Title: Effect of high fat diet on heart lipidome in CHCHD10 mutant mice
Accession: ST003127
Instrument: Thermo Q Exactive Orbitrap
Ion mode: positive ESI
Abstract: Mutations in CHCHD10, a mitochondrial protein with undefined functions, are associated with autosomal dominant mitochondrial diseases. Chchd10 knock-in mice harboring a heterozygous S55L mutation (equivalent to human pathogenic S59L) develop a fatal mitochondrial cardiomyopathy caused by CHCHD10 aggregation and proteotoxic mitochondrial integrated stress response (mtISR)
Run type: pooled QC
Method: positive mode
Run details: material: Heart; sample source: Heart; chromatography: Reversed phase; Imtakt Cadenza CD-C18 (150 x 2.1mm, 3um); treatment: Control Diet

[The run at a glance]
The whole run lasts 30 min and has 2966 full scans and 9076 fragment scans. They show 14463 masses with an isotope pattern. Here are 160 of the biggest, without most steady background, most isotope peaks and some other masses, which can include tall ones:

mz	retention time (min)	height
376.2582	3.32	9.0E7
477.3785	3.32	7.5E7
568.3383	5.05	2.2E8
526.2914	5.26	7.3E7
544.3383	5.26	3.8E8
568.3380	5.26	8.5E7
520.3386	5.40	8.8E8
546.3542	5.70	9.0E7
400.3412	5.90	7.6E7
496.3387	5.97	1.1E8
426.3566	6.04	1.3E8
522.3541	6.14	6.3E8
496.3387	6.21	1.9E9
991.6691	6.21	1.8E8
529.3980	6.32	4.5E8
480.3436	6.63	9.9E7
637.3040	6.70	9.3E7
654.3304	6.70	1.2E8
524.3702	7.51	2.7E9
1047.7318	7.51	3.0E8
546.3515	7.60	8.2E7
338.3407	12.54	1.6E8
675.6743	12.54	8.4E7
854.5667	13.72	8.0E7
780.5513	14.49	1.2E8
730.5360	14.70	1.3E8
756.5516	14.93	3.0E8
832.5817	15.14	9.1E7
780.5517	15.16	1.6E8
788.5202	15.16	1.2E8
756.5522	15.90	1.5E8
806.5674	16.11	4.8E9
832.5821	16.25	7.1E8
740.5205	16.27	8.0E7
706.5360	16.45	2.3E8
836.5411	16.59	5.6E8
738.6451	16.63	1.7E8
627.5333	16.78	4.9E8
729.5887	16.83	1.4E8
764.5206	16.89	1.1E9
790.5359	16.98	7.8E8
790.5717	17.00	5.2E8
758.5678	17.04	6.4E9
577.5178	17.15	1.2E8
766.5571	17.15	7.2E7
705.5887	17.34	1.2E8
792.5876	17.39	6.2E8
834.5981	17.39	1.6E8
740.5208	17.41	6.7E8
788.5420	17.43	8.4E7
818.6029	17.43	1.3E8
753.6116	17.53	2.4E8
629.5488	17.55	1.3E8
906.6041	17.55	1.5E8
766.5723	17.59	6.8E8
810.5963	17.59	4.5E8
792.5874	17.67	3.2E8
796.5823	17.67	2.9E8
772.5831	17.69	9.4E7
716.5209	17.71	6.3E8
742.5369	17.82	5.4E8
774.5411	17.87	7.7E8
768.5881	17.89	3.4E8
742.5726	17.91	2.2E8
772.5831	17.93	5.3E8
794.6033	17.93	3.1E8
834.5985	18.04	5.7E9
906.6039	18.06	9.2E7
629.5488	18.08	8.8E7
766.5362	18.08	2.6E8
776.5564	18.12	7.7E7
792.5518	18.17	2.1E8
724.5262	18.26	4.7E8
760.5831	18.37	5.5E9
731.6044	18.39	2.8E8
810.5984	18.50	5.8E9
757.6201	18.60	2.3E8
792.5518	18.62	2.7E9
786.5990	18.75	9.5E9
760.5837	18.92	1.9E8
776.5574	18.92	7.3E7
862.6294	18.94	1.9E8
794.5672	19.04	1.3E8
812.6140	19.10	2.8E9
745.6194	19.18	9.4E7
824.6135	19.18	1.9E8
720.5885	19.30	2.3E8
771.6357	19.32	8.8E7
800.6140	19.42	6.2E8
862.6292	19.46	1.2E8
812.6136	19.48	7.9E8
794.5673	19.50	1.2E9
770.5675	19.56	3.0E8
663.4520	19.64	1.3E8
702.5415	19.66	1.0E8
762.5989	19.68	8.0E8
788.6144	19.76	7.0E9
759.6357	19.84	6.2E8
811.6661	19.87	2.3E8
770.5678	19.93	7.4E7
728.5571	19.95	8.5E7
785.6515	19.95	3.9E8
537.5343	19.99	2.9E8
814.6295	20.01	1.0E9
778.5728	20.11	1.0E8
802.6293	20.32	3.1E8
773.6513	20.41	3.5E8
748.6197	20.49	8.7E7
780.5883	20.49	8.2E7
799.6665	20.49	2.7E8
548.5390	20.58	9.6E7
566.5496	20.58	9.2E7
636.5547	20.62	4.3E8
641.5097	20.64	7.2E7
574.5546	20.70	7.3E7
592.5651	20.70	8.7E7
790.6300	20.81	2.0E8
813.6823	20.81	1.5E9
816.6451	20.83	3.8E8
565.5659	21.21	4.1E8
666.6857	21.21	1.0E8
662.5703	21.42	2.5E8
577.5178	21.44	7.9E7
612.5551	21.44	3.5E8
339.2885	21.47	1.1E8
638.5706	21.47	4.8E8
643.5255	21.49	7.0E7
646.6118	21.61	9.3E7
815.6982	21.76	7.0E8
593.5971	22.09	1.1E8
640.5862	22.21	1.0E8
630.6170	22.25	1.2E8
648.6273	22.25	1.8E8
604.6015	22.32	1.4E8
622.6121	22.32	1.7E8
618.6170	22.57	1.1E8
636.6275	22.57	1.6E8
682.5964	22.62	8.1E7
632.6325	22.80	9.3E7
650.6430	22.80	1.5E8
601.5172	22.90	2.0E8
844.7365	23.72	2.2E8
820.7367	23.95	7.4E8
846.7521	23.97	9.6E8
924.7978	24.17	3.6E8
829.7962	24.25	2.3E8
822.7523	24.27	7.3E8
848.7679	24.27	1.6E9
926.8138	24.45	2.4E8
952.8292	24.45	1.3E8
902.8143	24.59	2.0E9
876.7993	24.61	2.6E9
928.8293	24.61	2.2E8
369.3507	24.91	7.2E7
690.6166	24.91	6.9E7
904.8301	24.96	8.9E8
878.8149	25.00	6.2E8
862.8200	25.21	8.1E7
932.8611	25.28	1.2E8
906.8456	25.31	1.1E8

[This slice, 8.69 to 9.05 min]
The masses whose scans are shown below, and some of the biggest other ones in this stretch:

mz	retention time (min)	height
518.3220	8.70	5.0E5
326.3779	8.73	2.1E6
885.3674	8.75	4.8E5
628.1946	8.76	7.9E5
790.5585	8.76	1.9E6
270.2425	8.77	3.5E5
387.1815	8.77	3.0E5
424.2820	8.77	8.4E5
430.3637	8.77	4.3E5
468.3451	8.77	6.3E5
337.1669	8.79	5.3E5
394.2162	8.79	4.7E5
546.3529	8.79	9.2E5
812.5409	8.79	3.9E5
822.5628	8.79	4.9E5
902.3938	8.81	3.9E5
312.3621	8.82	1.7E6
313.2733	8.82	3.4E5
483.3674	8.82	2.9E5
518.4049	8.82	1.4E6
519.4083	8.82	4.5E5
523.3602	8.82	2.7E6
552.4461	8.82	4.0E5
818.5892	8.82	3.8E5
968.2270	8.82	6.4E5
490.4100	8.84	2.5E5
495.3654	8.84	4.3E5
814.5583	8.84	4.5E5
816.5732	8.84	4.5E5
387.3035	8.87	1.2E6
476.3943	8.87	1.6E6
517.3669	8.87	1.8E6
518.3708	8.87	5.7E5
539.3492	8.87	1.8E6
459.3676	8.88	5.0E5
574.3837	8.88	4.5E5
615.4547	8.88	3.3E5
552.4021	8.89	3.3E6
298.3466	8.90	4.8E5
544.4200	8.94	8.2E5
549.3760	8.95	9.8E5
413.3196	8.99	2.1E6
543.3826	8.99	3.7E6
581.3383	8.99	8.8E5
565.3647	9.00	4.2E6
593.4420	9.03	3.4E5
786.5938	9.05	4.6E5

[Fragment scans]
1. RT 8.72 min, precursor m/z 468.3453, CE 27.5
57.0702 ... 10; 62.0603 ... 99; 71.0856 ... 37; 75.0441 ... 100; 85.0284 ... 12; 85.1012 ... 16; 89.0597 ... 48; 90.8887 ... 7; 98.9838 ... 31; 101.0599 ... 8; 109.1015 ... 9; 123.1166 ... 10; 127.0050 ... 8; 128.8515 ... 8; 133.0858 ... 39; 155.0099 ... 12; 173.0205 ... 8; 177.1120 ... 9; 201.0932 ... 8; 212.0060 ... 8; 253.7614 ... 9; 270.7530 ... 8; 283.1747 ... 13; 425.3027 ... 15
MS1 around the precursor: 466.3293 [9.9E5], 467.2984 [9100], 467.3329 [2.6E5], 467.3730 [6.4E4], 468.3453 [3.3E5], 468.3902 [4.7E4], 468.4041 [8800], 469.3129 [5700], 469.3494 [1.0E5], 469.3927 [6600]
Tentatively the lipid LPE O-18:0 (C23H50NO6P, [M+H]+).
Peaks: 57.0702 C4H9+; 62.0603 C2H8NO+; 71.0856 C5H11+; 75.0441 C3H7O2+; 85.0284 C4H5O2+; 85.1012 C6H13+; 98.9838 H4O4P+; 101.0599 C5H9O2+; 109.1015 C8H13+; 123.1166 C9H15+; 155.0099 C3H8O5P+; 173.0205 C3H10O6P+; 425.3027 C21H46O6P+ (loss of C2H5N)

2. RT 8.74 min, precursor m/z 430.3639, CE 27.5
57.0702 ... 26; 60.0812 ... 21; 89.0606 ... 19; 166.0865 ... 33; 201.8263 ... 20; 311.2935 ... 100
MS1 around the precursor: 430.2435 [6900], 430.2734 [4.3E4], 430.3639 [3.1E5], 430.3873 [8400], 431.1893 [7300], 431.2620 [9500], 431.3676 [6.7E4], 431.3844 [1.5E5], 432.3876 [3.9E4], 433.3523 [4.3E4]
Formula candidates: C23H48N3O4+, score 0.09. Fragments with one fitting formula: 166.0865 C9H12NO2+, 60.0812 C3H10N+, 57.0702 C4H9+.

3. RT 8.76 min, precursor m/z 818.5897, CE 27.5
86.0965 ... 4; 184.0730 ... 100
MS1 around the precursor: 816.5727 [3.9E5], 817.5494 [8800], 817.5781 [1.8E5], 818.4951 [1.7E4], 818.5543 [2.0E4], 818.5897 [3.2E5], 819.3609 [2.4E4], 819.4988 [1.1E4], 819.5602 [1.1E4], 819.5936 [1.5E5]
Probably PC 36:2;O2, C44H84NO10P, as [M+H]+.

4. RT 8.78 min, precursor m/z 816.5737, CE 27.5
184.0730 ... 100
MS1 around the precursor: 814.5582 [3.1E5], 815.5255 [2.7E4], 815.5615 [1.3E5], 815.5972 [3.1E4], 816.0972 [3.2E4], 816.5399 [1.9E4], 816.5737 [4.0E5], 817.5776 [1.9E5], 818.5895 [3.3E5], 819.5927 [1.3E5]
Probably PC 36:3;O2, C44H82NO10P, as [M+H]+.

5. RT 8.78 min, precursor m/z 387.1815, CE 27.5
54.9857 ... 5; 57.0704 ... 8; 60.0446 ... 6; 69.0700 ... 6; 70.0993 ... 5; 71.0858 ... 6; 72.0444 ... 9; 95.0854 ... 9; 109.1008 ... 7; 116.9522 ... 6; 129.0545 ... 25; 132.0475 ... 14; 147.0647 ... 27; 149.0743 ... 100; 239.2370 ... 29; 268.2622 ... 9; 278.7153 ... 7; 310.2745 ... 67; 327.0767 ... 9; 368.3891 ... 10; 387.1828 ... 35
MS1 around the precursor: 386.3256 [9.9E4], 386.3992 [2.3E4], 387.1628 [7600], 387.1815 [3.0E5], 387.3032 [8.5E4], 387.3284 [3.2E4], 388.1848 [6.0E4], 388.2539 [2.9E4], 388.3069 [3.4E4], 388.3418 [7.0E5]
Fragments with one fitting formula: 129.0545 C6H9O3+, 109.1008 C8H13+, 95.0854 C7H11+, 72.0444 C3H6NO+, 71.0858 C5H11+, 69.0700 C5H9+, 60.0446 C2H6NO+.

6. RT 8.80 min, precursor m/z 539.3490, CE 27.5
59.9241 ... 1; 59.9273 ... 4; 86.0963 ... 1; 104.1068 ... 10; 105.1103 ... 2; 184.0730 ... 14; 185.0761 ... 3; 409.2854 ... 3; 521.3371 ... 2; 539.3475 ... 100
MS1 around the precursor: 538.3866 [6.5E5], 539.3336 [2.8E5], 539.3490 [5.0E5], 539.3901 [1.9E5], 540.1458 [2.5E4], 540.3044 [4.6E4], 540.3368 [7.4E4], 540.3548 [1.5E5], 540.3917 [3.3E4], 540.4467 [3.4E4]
Fragments with one fitting formula: 104.1068 C5H14NO+, 86.0963 C5H12N+.

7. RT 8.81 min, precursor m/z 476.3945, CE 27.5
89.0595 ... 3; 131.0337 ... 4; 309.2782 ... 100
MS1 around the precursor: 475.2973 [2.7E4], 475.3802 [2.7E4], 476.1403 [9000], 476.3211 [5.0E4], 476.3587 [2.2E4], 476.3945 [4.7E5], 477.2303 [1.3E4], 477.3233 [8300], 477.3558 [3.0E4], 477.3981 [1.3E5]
C26H54NO6+; most likely C26H50O6 as [M+NH4]+. No structure assigned. Much of the strong signal is not assigned to this ion.

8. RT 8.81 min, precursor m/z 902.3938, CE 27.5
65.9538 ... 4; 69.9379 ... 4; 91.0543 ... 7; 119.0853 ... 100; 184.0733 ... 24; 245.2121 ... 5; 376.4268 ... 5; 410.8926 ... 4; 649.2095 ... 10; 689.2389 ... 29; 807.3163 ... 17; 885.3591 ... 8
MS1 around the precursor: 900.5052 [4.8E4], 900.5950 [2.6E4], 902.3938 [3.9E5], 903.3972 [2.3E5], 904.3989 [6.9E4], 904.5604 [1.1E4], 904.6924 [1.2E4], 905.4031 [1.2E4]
Tentative composition C53H62NO8P2+.
Peaks: 91.0543 C7H7+; 119.0853 C9H11+; 649.2095 C35H39O8P2+

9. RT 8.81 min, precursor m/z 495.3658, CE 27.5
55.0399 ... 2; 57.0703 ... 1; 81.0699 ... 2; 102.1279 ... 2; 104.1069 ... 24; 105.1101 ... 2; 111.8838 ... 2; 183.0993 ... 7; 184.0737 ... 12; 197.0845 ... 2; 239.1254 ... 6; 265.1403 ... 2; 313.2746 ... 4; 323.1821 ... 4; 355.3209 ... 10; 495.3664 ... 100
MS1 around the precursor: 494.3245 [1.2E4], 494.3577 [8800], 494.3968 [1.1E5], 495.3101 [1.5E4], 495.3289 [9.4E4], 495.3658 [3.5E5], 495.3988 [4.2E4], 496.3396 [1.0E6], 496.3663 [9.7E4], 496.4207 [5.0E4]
Fragments with one fitting formula: 104.1069 C5H14NO+, 102.1279 C6H16N+, 81.0699 C6H9+, 57.0703 C4H9+.

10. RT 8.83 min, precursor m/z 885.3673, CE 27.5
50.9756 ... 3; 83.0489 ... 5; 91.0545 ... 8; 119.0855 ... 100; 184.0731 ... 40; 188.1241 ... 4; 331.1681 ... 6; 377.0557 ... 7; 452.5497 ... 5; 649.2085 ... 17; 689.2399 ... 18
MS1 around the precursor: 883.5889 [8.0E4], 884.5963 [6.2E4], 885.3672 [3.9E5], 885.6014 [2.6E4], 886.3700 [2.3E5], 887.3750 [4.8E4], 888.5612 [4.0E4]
Fragments with one fitting formula: 119.0855 C9H11+, 91.0545 C7H7+.

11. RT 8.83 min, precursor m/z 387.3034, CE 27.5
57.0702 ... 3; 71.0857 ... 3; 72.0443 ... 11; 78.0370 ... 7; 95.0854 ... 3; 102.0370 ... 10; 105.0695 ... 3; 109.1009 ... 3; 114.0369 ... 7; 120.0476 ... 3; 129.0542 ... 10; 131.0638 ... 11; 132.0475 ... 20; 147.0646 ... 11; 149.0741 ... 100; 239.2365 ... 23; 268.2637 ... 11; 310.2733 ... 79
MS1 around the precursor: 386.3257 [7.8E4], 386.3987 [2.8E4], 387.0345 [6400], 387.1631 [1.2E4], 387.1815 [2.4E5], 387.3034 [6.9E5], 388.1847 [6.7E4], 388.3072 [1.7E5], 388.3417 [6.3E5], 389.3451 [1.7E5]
Formula candidates: C21H43N2O2S+, score 0.11. Fragments with one fitting formula: 129.0542 C6H9O3+, 72.0443 C3H6NO+.

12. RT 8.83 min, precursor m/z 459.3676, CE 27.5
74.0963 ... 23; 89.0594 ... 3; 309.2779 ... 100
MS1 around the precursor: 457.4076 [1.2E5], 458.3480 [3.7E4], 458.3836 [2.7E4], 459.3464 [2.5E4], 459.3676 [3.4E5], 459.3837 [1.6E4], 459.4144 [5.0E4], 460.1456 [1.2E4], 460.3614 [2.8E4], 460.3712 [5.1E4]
Comes out with scan 7, and together they fit one molecule, C26H50O6, as [M+NH4]+ there and [M+H]+ here. Tentatively the lipid FA 18:1 ester of tetraethylene glycol (C26H50O6, [M+H]+).
Peaks: 309.2779 C20H37O2+ (loss of C6H14O4)

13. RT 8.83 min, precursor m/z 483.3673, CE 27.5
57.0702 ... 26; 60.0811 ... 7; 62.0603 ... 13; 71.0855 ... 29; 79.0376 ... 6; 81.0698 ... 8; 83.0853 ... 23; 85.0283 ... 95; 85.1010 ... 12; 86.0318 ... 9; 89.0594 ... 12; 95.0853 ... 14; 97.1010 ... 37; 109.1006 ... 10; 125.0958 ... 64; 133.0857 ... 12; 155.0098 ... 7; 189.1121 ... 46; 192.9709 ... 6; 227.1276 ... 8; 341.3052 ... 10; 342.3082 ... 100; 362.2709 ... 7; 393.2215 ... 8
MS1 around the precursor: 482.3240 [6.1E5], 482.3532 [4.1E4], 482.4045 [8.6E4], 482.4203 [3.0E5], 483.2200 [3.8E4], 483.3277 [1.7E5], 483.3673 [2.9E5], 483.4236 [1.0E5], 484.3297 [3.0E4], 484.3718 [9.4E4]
Tentative composition C28H51O6+. The spectrum may be mixed.
Peaks: 57.0702 C4H9+; 71.0855 C5H11+; 81.0698 C6H9+; 83.0853 C6H11+; 85.0283 C4H5O2+; 85.1010 C6H13+; 95.0853 C7H11+; 97.1010 C7H13+; 109.1006 C8H13+; 125.0958 C8H13O+; 189.1121 C9H17O4+; 227.1276 C12H19O4+; 341.3052 C21H41O3+ (loss of C7H10O3)

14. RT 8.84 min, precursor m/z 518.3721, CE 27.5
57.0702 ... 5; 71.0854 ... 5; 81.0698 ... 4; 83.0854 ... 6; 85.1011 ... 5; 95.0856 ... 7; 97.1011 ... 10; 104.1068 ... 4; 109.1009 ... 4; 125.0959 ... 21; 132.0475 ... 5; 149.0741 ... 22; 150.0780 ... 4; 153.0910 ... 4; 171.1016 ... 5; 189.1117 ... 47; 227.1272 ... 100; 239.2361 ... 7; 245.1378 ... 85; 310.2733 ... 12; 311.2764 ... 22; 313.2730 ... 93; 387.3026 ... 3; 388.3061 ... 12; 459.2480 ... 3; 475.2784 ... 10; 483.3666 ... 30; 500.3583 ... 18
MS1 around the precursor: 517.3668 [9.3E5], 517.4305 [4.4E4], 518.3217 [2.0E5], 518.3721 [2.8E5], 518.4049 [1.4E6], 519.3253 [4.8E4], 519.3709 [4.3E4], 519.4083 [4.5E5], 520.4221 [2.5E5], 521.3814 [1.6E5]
Fragments with one fitting formula: 171.1016 C9H15O3+, 125.0959 C8H13O+, 97.1011 C7H13+, 95.0856 C7H11+, 85.1011 C6H13+, 83.0854 C6H11+, 57.0702 C4H9+. The spectrum may be mixed.

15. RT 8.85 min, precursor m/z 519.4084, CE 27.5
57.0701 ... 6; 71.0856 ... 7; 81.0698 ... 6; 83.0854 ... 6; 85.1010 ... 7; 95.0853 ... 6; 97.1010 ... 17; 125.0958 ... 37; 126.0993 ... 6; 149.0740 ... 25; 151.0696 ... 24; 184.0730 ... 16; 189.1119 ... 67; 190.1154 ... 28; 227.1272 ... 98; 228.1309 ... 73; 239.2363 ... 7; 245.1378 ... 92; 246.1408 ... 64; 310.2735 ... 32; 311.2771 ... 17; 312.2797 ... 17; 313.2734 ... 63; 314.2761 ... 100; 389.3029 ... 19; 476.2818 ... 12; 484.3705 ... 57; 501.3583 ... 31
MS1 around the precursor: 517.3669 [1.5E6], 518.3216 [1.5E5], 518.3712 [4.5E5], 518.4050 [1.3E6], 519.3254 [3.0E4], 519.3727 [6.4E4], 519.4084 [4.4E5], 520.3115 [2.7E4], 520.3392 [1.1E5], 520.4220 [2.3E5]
The ion is C28H56NO7+. What was isolated is the M+1 isotope of that ion.

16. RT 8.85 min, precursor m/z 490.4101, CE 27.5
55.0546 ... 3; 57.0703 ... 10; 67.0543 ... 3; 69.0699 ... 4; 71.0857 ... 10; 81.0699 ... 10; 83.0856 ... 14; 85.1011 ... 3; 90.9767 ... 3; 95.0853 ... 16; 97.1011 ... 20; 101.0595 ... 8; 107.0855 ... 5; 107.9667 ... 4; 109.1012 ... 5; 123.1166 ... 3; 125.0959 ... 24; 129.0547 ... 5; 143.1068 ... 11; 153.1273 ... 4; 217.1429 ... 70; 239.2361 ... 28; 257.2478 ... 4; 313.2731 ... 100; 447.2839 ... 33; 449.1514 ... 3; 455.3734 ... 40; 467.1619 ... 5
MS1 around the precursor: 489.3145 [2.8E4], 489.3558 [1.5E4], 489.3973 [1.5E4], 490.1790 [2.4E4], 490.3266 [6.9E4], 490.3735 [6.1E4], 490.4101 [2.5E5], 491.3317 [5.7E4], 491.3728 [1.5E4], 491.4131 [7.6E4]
Tentative composition C27H56NO6+.
Peaks: 57.0703 C4H9+; 71.0857 C5H11+; 81.0699 C6H9+; 83.0856 C6H11+; 95.0853 C7H11+; 97.1011 C7H13+; 101.0595 C5H9O2+; 107.0855 C8H11+; 109.1012 C8H13+; 125.0959 C8H13O+; 129.0547 C6H9O3+; 143.1068 C8H15O2+; 217.1429 C11H21O4+; 239.2361 C16H31O+; 257.2478 C16H33O2+; 313.2731 C19H37O3+ (loss of C8H19NO3); 455.3734 C27H51O5+ (loss of H2O + NH3)

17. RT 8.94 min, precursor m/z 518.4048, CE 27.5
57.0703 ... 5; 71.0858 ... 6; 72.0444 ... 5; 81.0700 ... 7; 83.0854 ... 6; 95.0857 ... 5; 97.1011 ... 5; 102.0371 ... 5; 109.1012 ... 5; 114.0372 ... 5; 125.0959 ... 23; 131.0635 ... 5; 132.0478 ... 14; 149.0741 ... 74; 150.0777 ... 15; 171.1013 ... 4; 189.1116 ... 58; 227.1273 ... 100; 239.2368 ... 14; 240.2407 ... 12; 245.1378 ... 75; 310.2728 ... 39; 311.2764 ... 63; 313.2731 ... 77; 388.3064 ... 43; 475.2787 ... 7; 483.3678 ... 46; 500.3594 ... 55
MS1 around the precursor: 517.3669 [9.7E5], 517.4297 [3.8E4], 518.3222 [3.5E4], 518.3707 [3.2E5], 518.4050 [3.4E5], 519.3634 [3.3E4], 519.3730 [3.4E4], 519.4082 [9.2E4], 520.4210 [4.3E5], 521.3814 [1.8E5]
The ion is C28H56NO7+. Class: Glycerolipids. A better scan would help confirm this. The spectrum may be mixed.
Peaks: 57.0703 C4H9+; 71.0858 C5H11+; 81.0700 C6H9+; 83.0854 C6H11+; 95.0857 C7H11+; 97.1011 C7H13+; 109.1012 C8H13+; 125.0959 C8H13O+; 171.1013 C9H15O3+; 189.1116 C9H17O4+; 227.1273 C12H19O4+; 239.2368 C16H31O+; 245.1378 C12H21O5+; 310.2728 C19H36NO2+; 313.2731 C19H37O3+; 388.3064 C21H42NO5+ (loss of C7H14O2); 483.3678 C28H51O6+ (loss of H2O + NH3)

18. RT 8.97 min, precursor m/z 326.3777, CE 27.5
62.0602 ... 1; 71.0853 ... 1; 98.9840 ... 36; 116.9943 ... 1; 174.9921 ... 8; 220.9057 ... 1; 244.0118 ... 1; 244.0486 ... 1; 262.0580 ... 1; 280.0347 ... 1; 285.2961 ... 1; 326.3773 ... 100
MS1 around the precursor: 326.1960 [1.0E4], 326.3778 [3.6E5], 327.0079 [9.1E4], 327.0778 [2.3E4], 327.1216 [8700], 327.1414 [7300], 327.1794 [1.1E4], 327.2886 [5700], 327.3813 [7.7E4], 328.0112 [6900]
Tentative composition C22H48N+. The call may need more than this one scan.

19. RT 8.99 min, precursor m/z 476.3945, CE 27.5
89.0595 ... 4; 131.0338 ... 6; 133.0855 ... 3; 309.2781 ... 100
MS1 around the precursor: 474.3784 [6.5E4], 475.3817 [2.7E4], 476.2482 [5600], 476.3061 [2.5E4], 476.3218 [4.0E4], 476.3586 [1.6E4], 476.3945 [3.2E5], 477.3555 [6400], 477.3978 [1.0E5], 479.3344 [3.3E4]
Comes out with scan 12, and the two masses fit one molecule, C26H50O6, as [M+H]+ there and [M+NH4]+ here. So this ion is probably C26H54NO6+.

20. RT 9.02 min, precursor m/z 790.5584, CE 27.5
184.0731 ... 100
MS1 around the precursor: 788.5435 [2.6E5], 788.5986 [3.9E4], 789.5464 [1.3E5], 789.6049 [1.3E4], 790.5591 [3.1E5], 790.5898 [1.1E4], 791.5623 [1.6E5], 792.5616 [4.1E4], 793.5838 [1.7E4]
Probably PC 34:2;O2, C42H80NO10P, as [M+H]+.

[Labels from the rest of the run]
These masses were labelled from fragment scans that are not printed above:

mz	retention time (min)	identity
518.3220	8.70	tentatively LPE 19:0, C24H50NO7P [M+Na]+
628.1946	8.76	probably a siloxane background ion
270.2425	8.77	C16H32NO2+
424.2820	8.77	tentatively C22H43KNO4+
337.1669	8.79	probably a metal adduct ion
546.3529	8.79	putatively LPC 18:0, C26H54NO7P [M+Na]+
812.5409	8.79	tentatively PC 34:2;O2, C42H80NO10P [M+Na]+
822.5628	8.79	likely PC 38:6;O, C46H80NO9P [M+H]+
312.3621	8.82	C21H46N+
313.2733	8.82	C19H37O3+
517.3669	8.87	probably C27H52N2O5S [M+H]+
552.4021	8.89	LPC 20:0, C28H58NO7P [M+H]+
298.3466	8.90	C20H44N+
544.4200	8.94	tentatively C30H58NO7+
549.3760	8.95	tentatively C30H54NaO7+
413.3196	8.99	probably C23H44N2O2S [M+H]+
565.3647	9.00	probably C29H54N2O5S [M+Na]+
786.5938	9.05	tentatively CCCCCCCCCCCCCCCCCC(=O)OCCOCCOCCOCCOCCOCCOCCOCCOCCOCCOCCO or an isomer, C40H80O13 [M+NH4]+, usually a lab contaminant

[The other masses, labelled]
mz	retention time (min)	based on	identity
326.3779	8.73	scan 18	tentatively C22H48N+
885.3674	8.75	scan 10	unlabelled
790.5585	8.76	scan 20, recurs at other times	likely PC 34:2;O2, C42H80NO10P [M+H]+ (perhaps background, or a peak's tail)
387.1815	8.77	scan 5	unlabelled
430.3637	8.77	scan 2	unlabelled
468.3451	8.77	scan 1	tentatively LPE O-18:0, C23H50NO6P [M+H]+
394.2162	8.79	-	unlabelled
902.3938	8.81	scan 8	tentatively C53H62NO8P2+
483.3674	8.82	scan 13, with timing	probably [M+H-H2O]+ of the molecule that gives 518.4049 (C28H52O7)
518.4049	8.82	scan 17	probably C28H56NO7+ (the spectrum may be mixed), which with 523.3602 and 483.3674 fits [M+NH4]+ of C28H52O7
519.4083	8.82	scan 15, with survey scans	probably an isotope peak of 518.4049
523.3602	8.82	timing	probably [M+Na]+ of the molecule that gives 518.4049 (C28H52O7)
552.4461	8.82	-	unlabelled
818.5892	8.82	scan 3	likely PC 36:2;O2, C44H84NO10P [M+H]+
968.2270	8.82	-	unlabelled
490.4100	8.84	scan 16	tentatively C27H56NO6+
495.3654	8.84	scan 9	unlabelled
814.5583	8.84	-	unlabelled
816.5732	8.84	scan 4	likely PC 36:3;O2, C44H82NO10P [M+H]+
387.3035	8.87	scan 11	unlabelled
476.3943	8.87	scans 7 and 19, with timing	probably [M+NH4]+ of the molecule that gives 459.3676 (tentatively FA 18:1 ester of tetraethylene glycol), usually a lab contaminant
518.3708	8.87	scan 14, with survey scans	probably an isotope peak of 517.3669
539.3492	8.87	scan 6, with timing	probably [M+Na]+ of the molecule that gives 517.3669 (C27H52N2O5S)
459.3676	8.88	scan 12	tentatively FA 18:1 ester of tetraethylene glycol, C26H50O6 [M+H]+, usually a lab contaminant
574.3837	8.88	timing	probably [M+Na]+ of the molecule that gives 552.4021 (LPC 20:0)
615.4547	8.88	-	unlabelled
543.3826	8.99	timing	probably [M+H]+ of the molecule that gives 565.3647 (C29H54N2O5S)
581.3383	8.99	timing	probably [M+K]+ of the molecule that gives 565.3647 (C29H54N2O5S)
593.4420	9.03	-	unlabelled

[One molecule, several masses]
- At 8.82 min, 3 masses probably come from one molecule, C28H52O7: 518.4049 [M+NH4]+, 523.3602 [M+Na]+ and 483.3674 [M+H-H2O]+.
- At 8.87 min, 2 masses probably come from one molecule, C27H52N2O5S: 517.3669 [M+H]+ and 539.3492 [M+Na]+.
- At 8.88 min, 2 masses probably come from one molecule, tentatively FA 18:1 ester of tetraethylene glycol (C26H50O6), usually a lab contaminant: 459.3676 [M+H]+ and 476.3943 [M+NH4]+.
- At 8.89 min, 2 masses probably come from one molecule, LPC 20:0 (C28H58NO7P): 552.4021 [M+H]+ and 574.3837 [M+Na]+.
- At 9.00 min, 3 masses probably come from one molecule, C29H54N2O5S: 565.3647 [M+Na]+, 543.3826 [M+H]+ and 581.3383 [M+K]+.